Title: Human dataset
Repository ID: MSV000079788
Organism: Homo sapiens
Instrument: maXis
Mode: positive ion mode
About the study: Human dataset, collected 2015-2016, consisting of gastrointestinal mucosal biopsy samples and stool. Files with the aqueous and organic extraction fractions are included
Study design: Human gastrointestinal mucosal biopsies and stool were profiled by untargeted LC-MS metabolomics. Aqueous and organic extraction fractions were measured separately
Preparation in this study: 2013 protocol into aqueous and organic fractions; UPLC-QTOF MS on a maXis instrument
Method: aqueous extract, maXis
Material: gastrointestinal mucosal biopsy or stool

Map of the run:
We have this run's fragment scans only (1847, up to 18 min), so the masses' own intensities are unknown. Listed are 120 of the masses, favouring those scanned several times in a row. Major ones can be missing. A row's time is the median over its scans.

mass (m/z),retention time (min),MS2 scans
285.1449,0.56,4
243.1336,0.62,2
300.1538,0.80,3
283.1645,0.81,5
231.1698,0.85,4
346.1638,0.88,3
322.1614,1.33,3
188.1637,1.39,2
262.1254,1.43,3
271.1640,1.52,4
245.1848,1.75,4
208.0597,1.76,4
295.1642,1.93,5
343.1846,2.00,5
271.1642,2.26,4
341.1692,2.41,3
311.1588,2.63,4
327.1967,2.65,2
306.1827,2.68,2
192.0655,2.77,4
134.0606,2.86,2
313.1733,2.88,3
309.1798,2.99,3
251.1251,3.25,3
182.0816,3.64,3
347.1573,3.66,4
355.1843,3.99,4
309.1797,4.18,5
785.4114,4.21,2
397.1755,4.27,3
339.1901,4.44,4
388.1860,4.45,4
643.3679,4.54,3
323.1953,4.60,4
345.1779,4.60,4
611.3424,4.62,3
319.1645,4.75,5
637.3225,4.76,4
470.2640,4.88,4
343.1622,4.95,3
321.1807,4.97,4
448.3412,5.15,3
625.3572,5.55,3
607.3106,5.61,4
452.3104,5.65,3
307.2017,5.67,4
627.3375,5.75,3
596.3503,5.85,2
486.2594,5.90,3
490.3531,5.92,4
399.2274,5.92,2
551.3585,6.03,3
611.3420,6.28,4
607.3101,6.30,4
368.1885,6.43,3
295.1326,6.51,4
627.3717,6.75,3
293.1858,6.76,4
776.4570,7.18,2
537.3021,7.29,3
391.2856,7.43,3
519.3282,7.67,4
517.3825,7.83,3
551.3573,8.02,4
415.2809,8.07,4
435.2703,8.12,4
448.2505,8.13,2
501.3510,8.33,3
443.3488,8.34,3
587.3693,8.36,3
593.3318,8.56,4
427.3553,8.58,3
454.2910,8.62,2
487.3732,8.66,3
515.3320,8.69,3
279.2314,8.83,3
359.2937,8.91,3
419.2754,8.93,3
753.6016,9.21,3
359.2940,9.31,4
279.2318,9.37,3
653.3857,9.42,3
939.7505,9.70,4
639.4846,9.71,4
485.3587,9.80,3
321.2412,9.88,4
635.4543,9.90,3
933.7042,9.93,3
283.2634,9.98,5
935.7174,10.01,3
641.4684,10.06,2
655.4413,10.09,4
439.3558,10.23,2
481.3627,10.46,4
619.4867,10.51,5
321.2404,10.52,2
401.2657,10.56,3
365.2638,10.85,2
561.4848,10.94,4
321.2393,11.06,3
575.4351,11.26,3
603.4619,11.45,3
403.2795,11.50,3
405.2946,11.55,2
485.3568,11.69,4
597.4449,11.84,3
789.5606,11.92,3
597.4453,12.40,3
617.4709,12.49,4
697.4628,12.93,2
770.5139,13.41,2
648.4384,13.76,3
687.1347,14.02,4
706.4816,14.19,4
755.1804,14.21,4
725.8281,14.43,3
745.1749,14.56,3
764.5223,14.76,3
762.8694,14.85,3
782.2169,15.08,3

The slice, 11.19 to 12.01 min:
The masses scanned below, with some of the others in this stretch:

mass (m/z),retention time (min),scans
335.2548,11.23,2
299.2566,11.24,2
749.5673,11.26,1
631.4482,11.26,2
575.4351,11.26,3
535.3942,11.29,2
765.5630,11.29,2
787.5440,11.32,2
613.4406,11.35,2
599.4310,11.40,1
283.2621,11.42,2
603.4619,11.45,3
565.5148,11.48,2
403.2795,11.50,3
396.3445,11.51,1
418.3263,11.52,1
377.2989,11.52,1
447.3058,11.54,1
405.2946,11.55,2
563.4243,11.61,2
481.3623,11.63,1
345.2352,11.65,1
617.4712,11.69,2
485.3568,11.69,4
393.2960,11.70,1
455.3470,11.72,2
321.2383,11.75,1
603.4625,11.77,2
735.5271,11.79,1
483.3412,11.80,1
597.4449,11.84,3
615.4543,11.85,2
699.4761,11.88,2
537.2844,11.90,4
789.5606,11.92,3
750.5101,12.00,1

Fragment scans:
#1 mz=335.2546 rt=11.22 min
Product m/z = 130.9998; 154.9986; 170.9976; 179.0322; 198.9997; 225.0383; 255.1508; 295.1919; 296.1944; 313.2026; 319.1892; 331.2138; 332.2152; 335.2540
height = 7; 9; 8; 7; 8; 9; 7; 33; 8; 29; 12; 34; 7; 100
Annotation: The ion is C19H36NaO3+. This ion alone may not settle the call. Much of the strong signal is not assigned to this ion.

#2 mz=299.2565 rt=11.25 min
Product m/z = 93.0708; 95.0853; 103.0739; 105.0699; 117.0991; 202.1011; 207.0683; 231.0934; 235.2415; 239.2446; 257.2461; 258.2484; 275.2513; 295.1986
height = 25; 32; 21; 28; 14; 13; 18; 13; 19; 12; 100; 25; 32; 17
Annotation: Best ion formula, uncertain: C18H35O3+. Much of the strong signal is not assigned to this ion.

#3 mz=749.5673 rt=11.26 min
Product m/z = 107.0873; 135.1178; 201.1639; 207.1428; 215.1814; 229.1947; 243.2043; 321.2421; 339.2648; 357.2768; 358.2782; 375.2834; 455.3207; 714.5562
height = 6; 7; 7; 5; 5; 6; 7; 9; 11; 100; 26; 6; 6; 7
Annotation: Best ion formula, uncertain: C48H77O6+. Estimated probability 0.75.
Fragment ions: 357.2768 C24H37O2+; 321.2421 C20H33O3+; 229.1947 C17H25+; 201.1639 C15H21+; 135.1178 C10H15+

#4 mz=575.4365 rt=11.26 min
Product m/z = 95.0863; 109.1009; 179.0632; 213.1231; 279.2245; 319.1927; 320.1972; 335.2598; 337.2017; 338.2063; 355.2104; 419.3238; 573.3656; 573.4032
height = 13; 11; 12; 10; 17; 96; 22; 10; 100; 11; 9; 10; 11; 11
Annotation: By mass alone: 109.1009 C8H13+, 95.0863 C7H11+.

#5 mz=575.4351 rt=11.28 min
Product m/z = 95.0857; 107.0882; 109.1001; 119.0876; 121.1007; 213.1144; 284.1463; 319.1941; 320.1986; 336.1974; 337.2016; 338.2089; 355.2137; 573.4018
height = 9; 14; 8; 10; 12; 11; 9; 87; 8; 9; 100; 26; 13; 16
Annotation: By mass alone: 95.0857 C7H11+.

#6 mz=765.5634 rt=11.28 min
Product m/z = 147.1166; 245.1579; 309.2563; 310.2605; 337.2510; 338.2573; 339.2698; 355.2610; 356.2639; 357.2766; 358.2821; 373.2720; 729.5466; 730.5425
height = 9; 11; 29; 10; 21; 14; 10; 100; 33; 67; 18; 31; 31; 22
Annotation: Best ion formula, uncertain: C48H77O7+. Estimated probability 0.51.
Fragment ions: 729.5466 C48H73O5+ (2 H2O lost); 373.2720 C24H37O3+; 357.2766 C24H37O2+; 355.2610 C24H35O2+; 339.2698 C24H35O+; 337.2510 C24H33O+; 309.2563 C23H33+; 147.1166 C11H15+
Ranked candidates for C48H76O7 [M+H]+: 24% CC(CCC(=O)OC1CCC2(C)C(CCC3C2CC(O)C2(C)C(C(C)CCC(=O)O)CCC32)C1)C1CCC2C3CCC4CC(O)CCC4(C)C3CC(=O)C12C; 76% something else

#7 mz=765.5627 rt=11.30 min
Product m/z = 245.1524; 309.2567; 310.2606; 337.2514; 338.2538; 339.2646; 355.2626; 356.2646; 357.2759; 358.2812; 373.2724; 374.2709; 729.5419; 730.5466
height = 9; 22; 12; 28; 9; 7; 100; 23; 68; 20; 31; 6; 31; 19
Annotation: Best ion formula, uncertain: C48H77O7+. Estimated probability 0.51.
Fragment ions: 729.5419 C48H73O5+ (2 H2O lost); 373.2724 C24H37O3+; 355.2626 C24H35O2+; 337.2514 C24H33O+; 309.2567 C23H33+; 245.1524 C16H21O2+
Ranked candidates for C48H76O7 [M+H]+: 24% CC(CCC(=O)OC1CCC2(C)C(CCC3C2CC(O)C2(C)C(C(C)CCC(=O)O)CCC32)C1)C1CCC2C3CCC4CC(O)CCC4(C)C3CC(=O)C12C; 76% something else

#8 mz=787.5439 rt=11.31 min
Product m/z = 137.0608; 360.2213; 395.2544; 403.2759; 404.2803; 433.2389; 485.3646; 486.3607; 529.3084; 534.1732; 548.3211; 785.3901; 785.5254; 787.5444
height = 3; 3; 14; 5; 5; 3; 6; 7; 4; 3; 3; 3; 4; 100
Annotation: Best ion formula, uncertain: C48H76NaO7+. This ion alone may not settle the call.

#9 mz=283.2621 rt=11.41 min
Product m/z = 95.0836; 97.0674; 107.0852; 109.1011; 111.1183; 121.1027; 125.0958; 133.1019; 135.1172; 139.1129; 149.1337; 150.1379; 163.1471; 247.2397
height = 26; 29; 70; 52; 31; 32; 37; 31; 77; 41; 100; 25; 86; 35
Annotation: The ion is C18H35O2+. A better scan would help confirm this.

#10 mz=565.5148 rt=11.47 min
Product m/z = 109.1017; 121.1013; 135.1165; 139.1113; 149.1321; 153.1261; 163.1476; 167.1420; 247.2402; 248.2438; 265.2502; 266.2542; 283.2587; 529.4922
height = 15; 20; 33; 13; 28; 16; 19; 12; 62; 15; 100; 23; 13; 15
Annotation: Best ion formula, uncertain: C36H69O4+. This ion alone may not settle the call.

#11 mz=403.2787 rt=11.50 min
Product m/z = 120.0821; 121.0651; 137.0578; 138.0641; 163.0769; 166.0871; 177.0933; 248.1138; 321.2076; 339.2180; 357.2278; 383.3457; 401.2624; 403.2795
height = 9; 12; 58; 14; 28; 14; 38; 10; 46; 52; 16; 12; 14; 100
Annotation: Not annotated.

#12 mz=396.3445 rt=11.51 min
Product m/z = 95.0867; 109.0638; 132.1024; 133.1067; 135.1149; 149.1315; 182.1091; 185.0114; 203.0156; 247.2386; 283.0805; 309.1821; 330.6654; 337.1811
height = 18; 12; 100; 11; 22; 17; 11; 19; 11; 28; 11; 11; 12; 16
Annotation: Best ion formula, uncertain: C24H46NO3+.

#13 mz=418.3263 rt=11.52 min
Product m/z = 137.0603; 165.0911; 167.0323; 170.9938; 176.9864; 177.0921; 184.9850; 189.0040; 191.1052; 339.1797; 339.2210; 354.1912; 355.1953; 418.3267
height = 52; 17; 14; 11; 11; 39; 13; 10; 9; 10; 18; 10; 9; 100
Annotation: Best ion formula, uncertain: C24H45NNaO3+. This ion alone may not settle the call.

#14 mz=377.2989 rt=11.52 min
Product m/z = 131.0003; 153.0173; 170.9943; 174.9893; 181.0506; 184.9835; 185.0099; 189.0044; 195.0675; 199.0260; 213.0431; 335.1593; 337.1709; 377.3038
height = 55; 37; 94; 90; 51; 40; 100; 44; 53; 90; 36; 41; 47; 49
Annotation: Unknown.

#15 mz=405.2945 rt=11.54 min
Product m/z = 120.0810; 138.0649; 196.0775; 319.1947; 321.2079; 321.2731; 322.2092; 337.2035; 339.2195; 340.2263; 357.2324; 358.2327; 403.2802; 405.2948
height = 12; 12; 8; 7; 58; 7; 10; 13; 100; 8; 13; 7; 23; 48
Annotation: By mass alone: 120.0810 C8H10N+.

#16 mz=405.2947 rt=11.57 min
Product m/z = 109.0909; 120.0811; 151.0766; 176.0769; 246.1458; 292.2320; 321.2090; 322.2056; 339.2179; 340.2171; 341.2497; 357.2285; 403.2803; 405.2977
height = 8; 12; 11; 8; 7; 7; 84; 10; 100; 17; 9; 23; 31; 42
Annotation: By mass alone: 151.0766 C9H11O2+, 120.0811 C8H10N+.

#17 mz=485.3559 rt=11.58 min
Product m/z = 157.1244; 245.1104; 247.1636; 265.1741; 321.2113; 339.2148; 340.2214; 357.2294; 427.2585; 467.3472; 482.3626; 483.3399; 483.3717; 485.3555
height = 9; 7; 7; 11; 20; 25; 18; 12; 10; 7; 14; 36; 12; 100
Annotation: Mass differences fit H2O to 467.3472.

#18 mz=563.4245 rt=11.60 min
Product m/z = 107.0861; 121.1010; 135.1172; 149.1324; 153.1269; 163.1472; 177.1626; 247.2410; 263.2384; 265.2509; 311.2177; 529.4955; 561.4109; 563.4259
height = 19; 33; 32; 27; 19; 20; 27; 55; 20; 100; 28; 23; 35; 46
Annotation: By mass alone: 149.1324 C11H17+, 135.1172 C10H15+, 121.1010 C9H13+, 107.0861 C8H11+. Candidate ion formulas, none certain: C29H59N2O8+ 0.09.

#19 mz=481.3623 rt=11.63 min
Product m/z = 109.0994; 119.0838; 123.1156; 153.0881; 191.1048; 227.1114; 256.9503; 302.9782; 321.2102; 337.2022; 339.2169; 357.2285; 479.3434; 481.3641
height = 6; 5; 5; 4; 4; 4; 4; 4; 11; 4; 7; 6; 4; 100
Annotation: Best ion formula, uncertain: C30H50NaO3+. This ion alone may not settle the call.

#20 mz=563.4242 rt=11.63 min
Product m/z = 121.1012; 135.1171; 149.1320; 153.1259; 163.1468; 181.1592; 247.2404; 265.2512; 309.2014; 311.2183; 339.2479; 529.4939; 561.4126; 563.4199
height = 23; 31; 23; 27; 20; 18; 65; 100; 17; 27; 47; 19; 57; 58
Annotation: By mass alone: 135.1171 C10H15+, 121.1012 C9H13+.

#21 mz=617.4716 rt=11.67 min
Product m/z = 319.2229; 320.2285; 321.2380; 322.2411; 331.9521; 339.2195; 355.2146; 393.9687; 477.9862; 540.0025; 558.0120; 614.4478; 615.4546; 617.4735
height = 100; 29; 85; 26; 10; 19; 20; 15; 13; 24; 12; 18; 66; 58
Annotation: Best ion formula, uncertain: C36H66NaO6+. A better scan would help confirm this.

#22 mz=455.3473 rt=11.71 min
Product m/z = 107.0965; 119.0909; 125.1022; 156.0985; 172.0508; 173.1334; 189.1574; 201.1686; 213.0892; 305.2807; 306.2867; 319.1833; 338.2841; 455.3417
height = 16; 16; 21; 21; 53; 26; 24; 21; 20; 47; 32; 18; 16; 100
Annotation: By mass alone: 173.1334 C13H17+.

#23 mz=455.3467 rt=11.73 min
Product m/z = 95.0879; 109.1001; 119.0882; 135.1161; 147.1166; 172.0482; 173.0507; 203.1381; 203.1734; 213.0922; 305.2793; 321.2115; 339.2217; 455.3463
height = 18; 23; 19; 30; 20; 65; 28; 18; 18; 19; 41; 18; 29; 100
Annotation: By mass alone: 147.1166 C11H15+.

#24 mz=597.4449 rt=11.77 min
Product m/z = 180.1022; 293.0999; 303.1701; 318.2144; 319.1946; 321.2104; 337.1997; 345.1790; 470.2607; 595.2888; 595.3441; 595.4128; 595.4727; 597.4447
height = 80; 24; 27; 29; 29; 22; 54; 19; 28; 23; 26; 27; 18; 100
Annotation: Candidate ion formulas, none certain: C33H61N2O7+ 0.09.

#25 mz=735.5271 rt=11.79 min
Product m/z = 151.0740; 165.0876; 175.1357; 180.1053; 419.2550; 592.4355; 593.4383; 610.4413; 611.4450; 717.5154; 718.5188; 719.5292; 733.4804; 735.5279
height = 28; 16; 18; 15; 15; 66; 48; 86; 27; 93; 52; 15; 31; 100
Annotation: Best ion formula, uncertain: C41H77NaO7P+. This ion alone may not settle the call.

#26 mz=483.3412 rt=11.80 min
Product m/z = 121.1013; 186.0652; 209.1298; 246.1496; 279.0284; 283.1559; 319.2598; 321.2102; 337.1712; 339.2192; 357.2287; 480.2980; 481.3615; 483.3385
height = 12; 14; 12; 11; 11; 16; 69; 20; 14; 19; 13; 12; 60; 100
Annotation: By mass alone: 121.1013 C9H13+.

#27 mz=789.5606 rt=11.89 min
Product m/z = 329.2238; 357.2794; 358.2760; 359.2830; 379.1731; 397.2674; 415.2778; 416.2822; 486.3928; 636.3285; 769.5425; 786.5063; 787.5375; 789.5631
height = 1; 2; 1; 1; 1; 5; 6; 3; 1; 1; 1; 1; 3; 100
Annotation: Best ion formula, uncertain: C48H78NaO7+.

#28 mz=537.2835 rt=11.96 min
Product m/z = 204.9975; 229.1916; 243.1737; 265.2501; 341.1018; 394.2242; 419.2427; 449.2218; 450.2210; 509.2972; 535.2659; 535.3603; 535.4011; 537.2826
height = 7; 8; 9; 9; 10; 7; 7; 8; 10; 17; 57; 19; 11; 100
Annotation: Best ion formula, uncertain: C33H37N4O3+. A better scan would help confirm this.

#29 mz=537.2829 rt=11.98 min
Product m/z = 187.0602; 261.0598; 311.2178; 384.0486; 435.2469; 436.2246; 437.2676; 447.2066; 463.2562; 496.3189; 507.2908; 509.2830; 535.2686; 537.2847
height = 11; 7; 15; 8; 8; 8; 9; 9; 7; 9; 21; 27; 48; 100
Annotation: Best ion formula, uncertain: C33H37N4O3+. A better scan would help confirm this.

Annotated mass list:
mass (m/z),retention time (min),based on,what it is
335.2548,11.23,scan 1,probably C19H36NaO3+ (the spectrum may be mixed)
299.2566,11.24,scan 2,tentatively C18H35O3+ (the spectrum may be mixed)
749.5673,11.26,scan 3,tentatively C48H77O6+
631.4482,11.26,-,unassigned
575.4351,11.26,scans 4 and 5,unassigned
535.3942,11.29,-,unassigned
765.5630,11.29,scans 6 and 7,tentatively C48H77O7+
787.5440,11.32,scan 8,tentatively C48H76NaO7+
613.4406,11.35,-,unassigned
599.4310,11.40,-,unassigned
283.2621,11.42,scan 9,probably C18H35O2+
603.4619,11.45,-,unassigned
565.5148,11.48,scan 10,tentatively C36H69O4+
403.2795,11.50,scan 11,unassigned
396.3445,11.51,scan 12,tentatively C24H46NO3+
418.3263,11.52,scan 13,tentatively C24H45NNaO3+
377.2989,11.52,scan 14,unassigned
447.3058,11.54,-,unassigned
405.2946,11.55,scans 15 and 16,unassigned
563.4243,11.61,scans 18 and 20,unassigned
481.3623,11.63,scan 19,tentatively C30H50NaO3+
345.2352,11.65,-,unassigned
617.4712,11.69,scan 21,tentatively C36H66NaO6+
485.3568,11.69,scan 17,unassigned
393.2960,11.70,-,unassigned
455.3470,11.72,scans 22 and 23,unassigned
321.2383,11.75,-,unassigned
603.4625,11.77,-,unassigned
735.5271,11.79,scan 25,tentatively C41H77NaO7P+
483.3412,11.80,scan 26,unassigned
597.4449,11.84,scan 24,unassigned
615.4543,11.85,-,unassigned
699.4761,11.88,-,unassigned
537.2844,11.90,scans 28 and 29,tentatively C33H37N4O3+
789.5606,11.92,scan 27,tentatively C48H78NaO7+
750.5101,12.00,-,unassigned